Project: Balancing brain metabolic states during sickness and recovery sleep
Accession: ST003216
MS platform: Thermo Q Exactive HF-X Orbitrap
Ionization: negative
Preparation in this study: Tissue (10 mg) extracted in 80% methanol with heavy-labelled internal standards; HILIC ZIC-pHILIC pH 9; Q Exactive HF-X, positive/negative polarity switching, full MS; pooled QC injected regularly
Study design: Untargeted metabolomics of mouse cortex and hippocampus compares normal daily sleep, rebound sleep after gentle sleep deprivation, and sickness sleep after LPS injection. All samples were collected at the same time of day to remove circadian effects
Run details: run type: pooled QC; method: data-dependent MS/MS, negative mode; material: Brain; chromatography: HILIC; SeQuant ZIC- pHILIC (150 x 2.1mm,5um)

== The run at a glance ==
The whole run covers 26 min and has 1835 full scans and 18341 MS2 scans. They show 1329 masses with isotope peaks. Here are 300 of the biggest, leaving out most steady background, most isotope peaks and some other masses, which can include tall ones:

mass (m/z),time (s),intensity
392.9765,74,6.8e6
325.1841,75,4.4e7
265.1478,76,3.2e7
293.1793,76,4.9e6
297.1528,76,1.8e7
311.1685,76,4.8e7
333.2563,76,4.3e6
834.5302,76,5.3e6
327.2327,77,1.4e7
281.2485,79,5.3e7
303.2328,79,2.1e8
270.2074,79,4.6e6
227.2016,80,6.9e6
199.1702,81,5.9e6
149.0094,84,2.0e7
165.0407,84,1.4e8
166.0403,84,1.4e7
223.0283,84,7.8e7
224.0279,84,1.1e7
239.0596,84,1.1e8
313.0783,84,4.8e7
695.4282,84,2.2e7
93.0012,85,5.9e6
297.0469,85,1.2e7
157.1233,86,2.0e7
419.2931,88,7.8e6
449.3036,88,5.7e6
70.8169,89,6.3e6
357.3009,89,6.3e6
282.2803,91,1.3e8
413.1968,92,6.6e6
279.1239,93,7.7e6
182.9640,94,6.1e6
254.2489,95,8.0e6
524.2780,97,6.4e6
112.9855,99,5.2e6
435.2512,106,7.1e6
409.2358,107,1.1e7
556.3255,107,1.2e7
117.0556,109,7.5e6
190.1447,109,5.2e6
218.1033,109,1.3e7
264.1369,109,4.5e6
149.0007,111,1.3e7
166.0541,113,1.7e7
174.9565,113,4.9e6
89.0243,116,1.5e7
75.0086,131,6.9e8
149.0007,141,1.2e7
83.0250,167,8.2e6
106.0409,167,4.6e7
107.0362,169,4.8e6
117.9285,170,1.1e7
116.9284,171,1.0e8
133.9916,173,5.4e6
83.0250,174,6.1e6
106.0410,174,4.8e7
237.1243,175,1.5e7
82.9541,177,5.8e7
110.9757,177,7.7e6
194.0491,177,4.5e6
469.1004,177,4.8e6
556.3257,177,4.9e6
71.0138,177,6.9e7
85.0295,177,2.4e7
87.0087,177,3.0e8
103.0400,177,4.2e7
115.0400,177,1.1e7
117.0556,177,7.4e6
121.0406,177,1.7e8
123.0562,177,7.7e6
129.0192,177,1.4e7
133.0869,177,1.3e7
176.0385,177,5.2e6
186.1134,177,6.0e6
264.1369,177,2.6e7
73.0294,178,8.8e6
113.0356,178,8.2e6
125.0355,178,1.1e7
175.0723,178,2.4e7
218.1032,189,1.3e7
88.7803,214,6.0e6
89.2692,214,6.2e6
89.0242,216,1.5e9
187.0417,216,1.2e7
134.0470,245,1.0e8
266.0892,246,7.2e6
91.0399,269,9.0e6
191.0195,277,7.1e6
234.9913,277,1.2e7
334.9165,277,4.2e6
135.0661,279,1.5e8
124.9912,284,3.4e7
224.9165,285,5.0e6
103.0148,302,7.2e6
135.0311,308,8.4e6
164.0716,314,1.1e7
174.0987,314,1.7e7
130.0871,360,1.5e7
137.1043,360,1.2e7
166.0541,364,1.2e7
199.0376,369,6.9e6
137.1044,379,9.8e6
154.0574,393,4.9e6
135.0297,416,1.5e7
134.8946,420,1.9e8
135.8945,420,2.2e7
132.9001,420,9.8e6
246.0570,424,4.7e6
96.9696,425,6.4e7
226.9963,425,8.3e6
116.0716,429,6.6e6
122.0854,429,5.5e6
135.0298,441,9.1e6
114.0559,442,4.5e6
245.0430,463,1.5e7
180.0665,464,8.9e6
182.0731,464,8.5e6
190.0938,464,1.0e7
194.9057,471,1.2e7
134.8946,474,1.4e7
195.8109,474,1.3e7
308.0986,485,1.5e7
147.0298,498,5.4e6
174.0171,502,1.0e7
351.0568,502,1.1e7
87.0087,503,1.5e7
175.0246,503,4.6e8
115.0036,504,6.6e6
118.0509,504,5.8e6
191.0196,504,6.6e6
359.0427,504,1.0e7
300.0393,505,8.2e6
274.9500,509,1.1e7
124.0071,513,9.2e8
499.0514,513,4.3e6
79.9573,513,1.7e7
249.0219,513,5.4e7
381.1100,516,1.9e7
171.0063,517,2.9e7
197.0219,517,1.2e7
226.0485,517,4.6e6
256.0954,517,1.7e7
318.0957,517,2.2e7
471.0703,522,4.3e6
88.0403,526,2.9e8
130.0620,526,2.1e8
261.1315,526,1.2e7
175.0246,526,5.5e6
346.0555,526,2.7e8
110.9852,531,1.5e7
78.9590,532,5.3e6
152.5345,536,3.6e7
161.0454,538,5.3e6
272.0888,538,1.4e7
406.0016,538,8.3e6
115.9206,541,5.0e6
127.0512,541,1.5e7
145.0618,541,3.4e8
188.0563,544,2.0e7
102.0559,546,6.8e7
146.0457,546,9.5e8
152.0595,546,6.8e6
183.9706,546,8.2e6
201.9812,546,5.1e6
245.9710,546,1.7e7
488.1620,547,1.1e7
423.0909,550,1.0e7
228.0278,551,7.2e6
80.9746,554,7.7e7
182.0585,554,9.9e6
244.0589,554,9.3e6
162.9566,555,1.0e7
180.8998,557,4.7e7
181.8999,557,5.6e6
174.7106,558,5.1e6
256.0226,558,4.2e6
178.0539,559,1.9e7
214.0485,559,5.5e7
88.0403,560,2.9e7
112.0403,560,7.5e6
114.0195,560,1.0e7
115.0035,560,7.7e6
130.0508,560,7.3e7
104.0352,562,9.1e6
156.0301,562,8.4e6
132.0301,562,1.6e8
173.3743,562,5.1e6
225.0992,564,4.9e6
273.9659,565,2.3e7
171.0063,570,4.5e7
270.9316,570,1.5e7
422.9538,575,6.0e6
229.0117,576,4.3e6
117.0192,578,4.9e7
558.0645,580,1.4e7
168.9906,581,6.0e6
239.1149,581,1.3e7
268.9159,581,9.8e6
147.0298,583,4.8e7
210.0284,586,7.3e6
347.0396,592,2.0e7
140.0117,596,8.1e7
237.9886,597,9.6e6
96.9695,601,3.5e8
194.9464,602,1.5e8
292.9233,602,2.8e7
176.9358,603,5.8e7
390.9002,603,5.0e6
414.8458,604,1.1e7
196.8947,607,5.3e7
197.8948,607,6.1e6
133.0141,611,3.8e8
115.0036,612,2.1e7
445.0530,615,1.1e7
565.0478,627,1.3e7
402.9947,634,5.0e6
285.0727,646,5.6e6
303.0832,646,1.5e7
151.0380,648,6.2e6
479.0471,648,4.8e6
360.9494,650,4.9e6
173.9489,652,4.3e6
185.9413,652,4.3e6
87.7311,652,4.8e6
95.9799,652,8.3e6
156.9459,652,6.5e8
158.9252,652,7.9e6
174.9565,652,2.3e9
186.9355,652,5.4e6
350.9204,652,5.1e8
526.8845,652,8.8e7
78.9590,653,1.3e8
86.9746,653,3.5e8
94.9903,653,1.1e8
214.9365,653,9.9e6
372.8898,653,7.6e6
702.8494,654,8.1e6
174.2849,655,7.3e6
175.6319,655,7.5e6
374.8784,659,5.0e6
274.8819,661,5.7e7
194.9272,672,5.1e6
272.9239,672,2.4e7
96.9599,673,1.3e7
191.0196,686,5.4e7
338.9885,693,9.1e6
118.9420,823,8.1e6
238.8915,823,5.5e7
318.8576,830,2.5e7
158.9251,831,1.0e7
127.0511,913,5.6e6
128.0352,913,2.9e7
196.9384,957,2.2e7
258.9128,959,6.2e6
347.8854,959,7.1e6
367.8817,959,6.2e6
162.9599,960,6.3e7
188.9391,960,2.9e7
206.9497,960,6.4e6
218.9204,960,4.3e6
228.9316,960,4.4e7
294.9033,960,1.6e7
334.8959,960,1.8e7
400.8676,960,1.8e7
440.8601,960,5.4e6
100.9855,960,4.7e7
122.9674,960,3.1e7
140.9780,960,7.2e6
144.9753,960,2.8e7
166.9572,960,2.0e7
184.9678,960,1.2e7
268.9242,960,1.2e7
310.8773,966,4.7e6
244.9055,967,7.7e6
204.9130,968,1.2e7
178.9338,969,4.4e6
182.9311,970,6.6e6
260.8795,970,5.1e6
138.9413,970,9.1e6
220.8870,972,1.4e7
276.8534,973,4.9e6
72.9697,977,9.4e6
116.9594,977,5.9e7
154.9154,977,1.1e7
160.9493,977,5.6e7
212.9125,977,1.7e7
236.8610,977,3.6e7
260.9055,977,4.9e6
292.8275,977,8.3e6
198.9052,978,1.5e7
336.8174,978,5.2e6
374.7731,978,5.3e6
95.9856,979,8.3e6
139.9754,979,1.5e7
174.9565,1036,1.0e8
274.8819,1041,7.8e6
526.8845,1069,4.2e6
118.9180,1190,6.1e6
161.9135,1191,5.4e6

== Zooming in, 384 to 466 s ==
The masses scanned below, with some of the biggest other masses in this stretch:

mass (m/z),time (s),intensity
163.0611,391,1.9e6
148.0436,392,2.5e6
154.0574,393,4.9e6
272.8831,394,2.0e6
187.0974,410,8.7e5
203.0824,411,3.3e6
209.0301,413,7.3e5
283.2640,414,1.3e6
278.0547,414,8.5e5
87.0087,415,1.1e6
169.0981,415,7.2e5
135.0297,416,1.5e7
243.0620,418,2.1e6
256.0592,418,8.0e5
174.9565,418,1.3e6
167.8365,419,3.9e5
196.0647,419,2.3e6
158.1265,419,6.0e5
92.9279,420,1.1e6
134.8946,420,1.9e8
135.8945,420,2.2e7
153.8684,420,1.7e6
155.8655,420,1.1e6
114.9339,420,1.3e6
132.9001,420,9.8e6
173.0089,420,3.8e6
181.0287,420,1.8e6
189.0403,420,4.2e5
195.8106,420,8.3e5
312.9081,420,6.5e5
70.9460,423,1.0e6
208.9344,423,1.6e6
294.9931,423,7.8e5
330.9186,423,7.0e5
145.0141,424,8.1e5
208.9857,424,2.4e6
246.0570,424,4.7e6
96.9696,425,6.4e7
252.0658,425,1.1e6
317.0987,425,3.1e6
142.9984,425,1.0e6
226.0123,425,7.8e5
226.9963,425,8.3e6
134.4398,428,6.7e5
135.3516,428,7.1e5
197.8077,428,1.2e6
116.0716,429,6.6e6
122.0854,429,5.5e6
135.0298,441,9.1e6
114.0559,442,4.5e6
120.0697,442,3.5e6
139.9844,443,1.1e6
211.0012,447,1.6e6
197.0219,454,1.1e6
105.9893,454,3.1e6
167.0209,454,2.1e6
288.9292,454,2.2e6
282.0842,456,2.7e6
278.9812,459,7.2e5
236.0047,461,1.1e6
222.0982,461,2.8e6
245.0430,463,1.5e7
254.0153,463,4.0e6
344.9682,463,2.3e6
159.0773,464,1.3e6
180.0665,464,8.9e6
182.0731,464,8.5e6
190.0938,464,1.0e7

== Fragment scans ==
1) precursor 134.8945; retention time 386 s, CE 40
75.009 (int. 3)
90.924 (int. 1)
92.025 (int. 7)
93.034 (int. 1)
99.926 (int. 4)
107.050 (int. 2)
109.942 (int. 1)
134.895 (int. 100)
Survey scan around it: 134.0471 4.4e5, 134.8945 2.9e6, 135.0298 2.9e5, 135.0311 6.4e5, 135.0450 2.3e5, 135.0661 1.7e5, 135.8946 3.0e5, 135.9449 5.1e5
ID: No annotation.

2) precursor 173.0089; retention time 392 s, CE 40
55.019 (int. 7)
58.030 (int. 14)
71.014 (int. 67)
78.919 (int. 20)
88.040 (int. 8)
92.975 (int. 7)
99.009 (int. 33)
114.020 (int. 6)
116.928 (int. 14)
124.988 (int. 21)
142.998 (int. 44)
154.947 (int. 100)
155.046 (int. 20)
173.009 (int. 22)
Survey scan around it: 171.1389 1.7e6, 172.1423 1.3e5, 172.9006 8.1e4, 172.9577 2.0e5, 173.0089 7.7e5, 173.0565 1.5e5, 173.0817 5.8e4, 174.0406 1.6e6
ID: Ion C6H5O6-, likely [M-H]- of C6H6O6; structure open.

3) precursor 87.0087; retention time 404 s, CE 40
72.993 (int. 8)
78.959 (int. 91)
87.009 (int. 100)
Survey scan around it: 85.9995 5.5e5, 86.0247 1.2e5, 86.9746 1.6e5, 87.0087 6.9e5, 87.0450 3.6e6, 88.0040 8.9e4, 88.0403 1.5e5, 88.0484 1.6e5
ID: Ion formula C3H3O3-; adduct and structure open. Possibly formed in the source. The spectrum may be mixed.

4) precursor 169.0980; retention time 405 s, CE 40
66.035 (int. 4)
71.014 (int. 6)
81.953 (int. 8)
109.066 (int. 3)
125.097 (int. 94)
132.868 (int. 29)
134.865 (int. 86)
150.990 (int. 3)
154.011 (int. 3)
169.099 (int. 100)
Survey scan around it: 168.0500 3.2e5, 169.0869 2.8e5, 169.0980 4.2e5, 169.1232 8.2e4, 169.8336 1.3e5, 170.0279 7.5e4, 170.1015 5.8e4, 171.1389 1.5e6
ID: Ion formula probably C8H13N2O2-. This spectrum alone may not be enough to confirm it.

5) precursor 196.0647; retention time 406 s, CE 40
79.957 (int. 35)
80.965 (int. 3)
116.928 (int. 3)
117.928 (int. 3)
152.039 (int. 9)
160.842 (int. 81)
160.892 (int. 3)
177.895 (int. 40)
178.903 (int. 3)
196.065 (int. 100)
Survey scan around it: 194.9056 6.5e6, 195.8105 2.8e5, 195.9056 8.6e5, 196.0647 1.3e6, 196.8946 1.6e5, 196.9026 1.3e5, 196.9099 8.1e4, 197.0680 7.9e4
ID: Ion formula C6H14NO4S-; adduct and structure open.

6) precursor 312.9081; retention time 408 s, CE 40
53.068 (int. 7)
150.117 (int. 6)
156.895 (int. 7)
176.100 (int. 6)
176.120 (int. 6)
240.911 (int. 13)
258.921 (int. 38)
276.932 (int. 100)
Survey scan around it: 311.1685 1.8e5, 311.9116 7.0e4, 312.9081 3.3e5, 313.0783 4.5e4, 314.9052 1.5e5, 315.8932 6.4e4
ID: Probably not a sample metabolite as such: silver adduct ion, AgC8H4N3O2S-. (p = 0.55)

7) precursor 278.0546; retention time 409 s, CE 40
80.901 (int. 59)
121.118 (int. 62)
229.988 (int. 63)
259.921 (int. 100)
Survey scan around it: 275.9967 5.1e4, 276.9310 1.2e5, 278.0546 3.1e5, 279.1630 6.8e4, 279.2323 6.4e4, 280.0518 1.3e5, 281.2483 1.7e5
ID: Ion formula probably C8H13N3O6P-. Much of the strong signal is not assigned to this ion.

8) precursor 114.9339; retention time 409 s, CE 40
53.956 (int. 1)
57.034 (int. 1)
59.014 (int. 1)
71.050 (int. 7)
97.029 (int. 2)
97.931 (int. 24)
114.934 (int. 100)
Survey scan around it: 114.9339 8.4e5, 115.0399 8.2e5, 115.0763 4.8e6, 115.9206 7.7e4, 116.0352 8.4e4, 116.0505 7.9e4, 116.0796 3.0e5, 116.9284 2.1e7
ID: Unassigned. The spectrum may be mixed.

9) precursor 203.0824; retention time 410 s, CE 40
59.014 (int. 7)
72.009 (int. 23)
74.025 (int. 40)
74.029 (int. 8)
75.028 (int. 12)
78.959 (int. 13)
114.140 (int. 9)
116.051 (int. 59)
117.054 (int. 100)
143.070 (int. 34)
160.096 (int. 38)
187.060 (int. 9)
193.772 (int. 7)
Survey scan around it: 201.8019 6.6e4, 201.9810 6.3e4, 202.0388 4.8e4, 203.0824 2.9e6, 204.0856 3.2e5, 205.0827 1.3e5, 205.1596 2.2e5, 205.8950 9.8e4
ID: Ion formula C11H11N2O2-; adduct and structure open. This scan alone may not settle the call. Much of the strong signal is not assigned to this ion.

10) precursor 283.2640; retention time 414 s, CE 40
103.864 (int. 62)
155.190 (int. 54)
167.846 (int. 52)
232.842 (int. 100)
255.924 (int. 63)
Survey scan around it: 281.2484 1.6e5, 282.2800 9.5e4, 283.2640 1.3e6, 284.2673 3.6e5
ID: Ion formula C18H35O2-; adduct and structure open. Much of the strong signal is not assigned to this ion.

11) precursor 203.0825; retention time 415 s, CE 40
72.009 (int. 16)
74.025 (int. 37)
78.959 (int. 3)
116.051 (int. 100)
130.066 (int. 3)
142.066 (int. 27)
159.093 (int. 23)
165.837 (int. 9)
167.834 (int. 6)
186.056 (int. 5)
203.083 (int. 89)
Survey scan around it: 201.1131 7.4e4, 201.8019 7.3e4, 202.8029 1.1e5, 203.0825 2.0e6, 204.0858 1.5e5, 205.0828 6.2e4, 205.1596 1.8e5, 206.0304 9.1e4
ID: [M-H]-, C11H12N2O2, NC(Cc1c[nH]c2ccccc12)C(=O)O, Tryptophan [level 2].
Peaks: 203.083 C11H11N2O2- precursor | 186.056 C11H8NO2- (loss of NH3) | 159.093 C10H11N2- (loss of CO2) | 142.066 C10H8N- (loss of CH3NO2) | 130.066 C9H8N- (loss of C2H3NO2) | 116.051 C8H6N- (loss of C3H5NO2) | 74.025 C2H4NO2- glycinate | 72.009 C2H2NO2-

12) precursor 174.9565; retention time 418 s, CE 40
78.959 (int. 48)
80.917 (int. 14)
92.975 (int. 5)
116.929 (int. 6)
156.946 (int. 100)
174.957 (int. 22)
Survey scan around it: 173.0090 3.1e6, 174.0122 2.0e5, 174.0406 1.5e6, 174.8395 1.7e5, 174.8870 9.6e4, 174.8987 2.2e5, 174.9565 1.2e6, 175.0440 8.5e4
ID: Ion CH5O6P2-, likely [M-H]- of CH6O6P2; structure open. (p = 1.00). Likely class: Organic phosphonic acids and derivatives.
Peaks: 174.957 CH5O6P2- precursor | 156.946 CH3O5P2- (loss of H2O) | 92.975 CH2O3P- (loss of H3O3P) | 78.959 O3P- (loss of CH5O3P)
Structure candidates for CH6O6P2 [M-H]-, most likely first: 0.50 Medronic acid, O=P(O)(O)CP(=O)(O)O | 0.05 [hydroxy(hydroxymethyl)phosphoryl]phosphonic acid, O=P(O)(O)P(=O)(O)CO | 0.45 something else

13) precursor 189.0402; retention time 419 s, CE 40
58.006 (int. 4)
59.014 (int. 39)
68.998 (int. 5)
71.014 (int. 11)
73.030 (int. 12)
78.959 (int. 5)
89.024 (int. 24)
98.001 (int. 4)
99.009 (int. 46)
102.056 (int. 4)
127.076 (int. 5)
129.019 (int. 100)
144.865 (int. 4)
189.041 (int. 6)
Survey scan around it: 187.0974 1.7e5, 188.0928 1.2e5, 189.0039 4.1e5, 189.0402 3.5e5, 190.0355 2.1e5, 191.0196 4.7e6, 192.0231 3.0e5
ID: Ion formula probably C7H9O6-. This ion alone may not settle the call. (p = 0.84) The spectrum may be mixed.
Peaks: 189.041 C7H9O6- precursor | 129.019 C5H5O4- (loss of C2H4O2) | 99.009 C4H3O3- (loss of C3H6O3) | 89.024 C3H5O3- | 73.030 C3H5O2- | 71.014 C3H3O2- | 68.998 C3HO2- | 59.014 C2H3O2-

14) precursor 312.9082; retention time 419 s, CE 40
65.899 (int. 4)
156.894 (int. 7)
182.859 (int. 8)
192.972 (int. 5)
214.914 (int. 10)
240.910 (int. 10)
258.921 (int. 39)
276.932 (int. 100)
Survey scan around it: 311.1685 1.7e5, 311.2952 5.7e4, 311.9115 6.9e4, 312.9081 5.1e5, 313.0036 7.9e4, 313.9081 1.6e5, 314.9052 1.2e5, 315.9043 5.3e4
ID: Probably not a sample metabolite as such: silver adduct ion, AgC8H4N3O2S-. (p = 0.55)

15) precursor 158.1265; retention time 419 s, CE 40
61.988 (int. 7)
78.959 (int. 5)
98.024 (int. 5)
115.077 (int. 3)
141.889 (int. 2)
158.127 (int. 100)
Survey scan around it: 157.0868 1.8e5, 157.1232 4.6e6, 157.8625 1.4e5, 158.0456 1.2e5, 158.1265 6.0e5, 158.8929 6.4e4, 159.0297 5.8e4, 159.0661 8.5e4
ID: Ion formula probably C9H17O2-. What was isolated is the M+1 isotope of that ion.

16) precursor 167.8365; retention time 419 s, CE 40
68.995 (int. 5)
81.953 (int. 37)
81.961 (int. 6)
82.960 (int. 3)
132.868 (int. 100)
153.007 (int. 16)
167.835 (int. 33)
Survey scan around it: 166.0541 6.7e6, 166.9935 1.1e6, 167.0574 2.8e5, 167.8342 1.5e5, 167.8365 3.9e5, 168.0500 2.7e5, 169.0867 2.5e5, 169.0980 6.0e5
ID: Reads as inorganic or metal-containing ion. (p = 0.80) The spectrum may be mixed.

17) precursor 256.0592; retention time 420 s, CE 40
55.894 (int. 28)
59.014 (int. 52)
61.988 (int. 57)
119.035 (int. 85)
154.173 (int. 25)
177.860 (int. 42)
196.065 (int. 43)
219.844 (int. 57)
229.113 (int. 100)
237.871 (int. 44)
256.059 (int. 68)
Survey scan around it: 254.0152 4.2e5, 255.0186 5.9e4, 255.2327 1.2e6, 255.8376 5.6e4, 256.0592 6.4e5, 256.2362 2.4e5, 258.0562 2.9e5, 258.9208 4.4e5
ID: Low-mass fragments fit 119.035 C4H7O4-, 59.014 C2H3O2-.

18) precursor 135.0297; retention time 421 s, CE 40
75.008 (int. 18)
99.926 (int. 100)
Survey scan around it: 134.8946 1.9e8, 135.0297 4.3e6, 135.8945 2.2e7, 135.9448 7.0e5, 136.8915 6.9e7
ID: Ion formula probably C4H7O5-. The spectrum may be mixed.

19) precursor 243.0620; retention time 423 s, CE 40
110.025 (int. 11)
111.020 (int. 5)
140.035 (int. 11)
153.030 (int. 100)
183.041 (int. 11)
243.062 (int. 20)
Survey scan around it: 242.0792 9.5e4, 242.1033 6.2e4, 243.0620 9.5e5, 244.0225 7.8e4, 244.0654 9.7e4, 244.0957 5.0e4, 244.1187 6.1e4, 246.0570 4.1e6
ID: Neutral formula C9H12N2O6 ([M-H]-); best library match Pseudouridine, SMILES OCC1OC(c2cnc(O)nc2O)C(O)C1O.
Peaks: 243.062 C9H11N2O6- precursor | 183.041 C7H7N2O4- (loss of C2H4O2) | 153.030 C6H5N2O3- (loss of C3H6O3) | 140.035 C6H6NO3- | 111.020 C4H3N2O2- | 110.025 C5H4NO2-

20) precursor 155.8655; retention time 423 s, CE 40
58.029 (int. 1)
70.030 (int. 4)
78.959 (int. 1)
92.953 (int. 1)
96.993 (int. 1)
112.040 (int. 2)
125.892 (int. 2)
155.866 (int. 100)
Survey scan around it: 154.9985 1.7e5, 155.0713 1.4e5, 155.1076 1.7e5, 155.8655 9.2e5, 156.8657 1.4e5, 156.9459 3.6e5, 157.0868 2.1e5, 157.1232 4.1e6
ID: No annotation.

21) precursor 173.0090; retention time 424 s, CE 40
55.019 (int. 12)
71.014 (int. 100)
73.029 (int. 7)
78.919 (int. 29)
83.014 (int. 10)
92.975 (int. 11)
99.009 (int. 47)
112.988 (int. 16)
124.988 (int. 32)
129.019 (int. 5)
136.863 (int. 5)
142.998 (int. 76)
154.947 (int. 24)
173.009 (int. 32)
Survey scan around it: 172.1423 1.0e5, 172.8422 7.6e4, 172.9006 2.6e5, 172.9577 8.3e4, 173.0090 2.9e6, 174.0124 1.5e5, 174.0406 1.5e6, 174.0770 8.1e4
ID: Ion formula C6H5O6-; adduct and structure open. (p = 1.00).
Peaks: 173.009 C6H5O6- precursor | 142.998 C5H3O5- (loss of CH2O) | 129.019 C5H5O4- (loss of CO2) | 112.988 C4HO4- (loss of C2H4O2) | 99.009 C4H3O3- (loss of C2H2O3) | 83.014 C4H3O2- (loss of C2H2O4) | 73.029 C3H5O2- (loss of C3O4) | 71.014 C3H3O2- | 55.019 C3H3O-

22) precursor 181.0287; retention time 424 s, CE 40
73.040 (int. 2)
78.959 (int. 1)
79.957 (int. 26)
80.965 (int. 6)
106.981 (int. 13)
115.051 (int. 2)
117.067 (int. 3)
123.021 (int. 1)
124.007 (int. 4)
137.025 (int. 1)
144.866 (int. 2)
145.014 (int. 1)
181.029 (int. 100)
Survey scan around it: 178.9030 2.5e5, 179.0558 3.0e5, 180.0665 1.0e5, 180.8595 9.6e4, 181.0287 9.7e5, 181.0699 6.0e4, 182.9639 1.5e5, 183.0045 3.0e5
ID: Likely 2-[(2-aminoacetyl)amino]ethanesulfonic acid, NCC(=O)NCCS(=O)(=O)O (C4H10N2O4S, [M-H]-). (p = 0.74).
Peaks: 181.029 C4H9N2O4S- precursor | 124.007 C2H6NO3S- taurine | 117.067 C4H9N2O2- (loss of O2S) | 115.051 C4H7N2O2- (loss of H2O2S) | 106.981 C2H3O3S- (loss of C2H6N2O) | 80.965 HO3S- | 73.040 C2H5N2O-
Structure candidates for C4H10N2O4S [M-H]-, most likely first: 0.74 2-[(2-aminoacetyl)amino]ethanesulfonic acid, NCC(=O)NCCS(=O)(=O)O | 0.26 something else

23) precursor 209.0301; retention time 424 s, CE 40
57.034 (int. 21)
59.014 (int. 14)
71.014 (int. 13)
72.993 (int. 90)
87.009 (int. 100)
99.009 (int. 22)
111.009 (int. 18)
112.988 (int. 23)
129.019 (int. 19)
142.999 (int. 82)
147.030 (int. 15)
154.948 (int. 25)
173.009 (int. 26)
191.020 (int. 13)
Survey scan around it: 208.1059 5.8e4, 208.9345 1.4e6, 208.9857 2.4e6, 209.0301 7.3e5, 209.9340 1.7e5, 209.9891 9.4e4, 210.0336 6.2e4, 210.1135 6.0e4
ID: Ion formula C6H9O8-; adduct and structure open. (p = 1.00).
Peaks: 191.020 C6H7O7- (loss of H2O) | 173.009 C6H5O6- (loss of 2 H2O) | 147.030 C5H7O5- (loss of CH2O3) | 142.999 C5H3O5- | 129.019 C5H5O4- (loss of CH4O4) | 112.988 C4HO4- | 111.009 C5H3O3- | 99.009 C4H3O3- | 87.009 C3H3O3- | 72.993 C2HO3- | 71.014 C3H3O2- | 59.014 C2H3O2- | 57.034 C3H5O-

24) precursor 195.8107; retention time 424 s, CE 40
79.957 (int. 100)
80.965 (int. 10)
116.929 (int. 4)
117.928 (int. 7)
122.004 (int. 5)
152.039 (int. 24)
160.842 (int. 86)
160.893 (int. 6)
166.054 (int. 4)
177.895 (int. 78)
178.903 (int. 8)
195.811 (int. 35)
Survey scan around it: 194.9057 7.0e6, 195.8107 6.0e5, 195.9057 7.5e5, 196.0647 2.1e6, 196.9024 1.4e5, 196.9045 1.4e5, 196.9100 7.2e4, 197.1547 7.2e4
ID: Reads as inorganic or metal-containing ion. (p = 0.80) The spectrum may be mixed.

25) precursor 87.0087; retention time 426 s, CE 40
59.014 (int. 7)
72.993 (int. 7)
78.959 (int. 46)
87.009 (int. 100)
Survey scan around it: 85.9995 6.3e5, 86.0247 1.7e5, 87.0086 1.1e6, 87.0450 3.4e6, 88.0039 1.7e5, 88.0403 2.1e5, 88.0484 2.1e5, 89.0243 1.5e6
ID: Ion C3H3O3-, likely [M-H]- of C3H4O3; structure open. The spectrum may be mixed.

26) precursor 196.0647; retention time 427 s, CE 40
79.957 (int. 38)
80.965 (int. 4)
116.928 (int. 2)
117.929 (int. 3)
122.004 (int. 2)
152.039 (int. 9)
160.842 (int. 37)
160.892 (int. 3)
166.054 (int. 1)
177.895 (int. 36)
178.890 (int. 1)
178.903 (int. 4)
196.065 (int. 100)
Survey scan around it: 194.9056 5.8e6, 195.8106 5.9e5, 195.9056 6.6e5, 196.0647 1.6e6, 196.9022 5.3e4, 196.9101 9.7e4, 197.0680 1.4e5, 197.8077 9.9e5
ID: Likely 3-[2-hydroxyethyl(methyl)amino]propane-1-sulfonic acid, CN(CCO)CCCS(=O)(=O)O (C6H15NO4S, [M-H]-).

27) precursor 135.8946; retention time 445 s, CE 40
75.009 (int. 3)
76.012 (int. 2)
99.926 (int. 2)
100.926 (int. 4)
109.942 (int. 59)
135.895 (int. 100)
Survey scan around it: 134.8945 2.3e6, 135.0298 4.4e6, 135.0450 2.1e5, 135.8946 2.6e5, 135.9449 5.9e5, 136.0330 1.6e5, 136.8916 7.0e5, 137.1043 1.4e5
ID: Reads as inorganic or metal-containing ion. (p = 0.80) The spectrum may be mixed.

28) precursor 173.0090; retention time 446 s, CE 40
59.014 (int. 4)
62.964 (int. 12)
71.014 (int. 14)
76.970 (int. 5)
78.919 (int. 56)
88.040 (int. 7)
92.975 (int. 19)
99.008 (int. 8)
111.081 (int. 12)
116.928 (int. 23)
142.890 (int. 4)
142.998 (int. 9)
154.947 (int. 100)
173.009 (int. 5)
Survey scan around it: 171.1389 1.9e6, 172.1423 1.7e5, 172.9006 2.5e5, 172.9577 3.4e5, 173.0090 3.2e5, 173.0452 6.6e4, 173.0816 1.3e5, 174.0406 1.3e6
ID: Ion C6H5O6-, likely [M-H]- of C6H6O6; structure open. Much of the strong signal is not assigned to this ion. The spectrum may be mixed.

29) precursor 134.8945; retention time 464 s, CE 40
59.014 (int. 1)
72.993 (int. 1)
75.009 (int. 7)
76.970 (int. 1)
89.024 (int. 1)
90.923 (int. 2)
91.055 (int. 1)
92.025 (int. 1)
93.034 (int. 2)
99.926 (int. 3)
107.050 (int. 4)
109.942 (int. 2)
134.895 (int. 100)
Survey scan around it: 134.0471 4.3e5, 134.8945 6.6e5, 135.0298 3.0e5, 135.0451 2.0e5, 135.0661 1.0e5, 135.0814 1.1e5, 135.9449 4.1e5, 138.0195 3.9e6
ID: Unassigned. The spectrum may be mixed.

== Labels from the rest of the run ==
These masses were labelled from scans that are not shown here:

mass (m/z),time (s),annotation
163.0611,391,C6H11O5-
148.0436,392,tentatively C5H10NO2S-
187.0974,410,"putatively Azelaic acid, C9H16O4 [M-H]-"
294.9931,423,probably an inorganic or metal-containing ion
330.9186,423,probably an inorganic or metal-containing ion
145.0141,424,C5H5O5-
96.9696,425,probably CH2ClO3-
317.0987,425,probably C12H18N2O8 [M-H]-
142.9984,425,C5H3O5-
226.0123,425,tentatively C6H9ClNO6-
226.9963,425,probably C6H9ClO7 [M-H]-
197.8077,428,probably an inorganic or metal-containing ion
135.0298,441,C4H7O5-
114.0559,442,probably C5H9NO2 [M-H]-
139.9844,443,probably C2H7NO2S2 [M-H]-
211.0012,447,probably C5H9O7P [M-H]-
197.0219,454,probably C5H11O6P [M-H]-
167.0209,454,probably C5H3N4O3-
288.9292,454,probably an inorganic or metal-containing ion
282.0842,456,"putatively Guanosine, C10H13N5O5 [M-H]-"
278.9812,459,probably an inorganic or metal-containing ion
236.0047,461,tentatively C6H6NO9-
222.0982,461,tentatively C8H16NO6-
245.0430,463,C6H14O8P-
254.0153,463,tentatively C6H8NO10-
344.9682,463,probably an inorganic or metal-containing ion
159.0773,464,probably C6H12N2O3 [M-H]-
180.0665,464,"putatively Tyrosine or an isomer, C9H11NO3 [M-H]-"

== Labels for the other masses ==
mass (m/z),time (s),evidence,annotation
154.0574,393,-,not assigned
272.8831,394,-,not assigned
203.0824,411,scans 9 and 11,"putatively Tryptophan, C11H12N2O2 [M-H]-"
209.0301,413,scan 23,C6H9O8-
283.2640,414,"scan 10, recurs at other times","probably C18H35O2- (the spectrum may be mixed) (perhaps background, or a peak's tail)"
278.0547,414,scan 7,tentatively C8H13N3O6P- (the spectrum may be mixed)
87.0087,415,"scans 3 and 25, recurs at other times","probably C3H4O3 [M-H]- (the spectrum may be mixed) (perhaps background, or a peak's tail)"
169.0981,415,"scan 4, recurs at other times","tentatively C8H13N2O2- (perhaps background, or a peak's tail)"
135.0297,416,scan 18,tentatively C4H7O5- (the spectrum may be mixed)
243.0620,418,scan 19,"putatively Pseudouridine, C9H12N2O6 [M-H]-"
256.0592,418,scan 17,not assigned
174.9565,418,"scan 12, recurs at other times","probably CH6O6P2 [M-H]- (perhaps background, or a peak's tail)"
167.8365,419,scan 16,probably an inorganic or metal-containing ion
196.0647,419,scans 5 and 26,"likely 3-[2-hydroxyethyl(methyl)amino]propane-1-sulfonic acid, C6H15NO4S [M-H]-"
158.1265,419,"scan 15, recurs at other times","perhaps an isotope peak of C9H17O2- (perhaps background, or a peak's tail)"
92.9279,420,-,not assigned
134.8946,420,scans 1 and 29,not assigned
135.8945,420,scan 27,probably an inorganic or metal-containing ion
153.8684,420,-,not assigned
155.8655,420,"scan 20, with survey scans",probably an isotope peak of 153.8684
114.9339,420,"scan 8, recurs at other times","not assigned (perhaps background, or a peak's tail)"
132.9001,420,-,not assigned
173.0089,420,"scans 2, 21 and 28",probably C6H6O6 [M-H]-
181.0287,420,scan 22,"likely 2-[(2-aminoacetyl)amino]ethanesulfonic acid, C4H10N2O4S [M-H]-"
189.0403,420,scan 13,tentatively C7H9O6- (the spectrum may be mixed)
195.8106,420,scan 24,probably an inorganic or metal-containing ion
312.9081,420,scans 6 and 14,probably a silver adduct ion
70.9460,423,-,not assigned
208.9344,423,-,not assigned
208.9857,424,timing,probably [M+Cl]- of the molecule that gives 173.0089 (C6H6O6)
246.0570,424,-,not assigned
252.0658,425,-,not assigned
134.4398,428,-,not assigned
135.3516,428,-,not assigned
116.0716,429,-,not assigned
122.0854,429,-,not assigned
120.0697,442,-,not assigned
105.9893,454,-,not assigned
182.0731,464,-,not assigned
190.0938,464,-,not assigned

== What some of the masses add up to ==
- At 420 s, 2 masses probably come from one molecule, C6H6O6: 173.0089 [M-H]- and 208.9857 [M+Cl]-.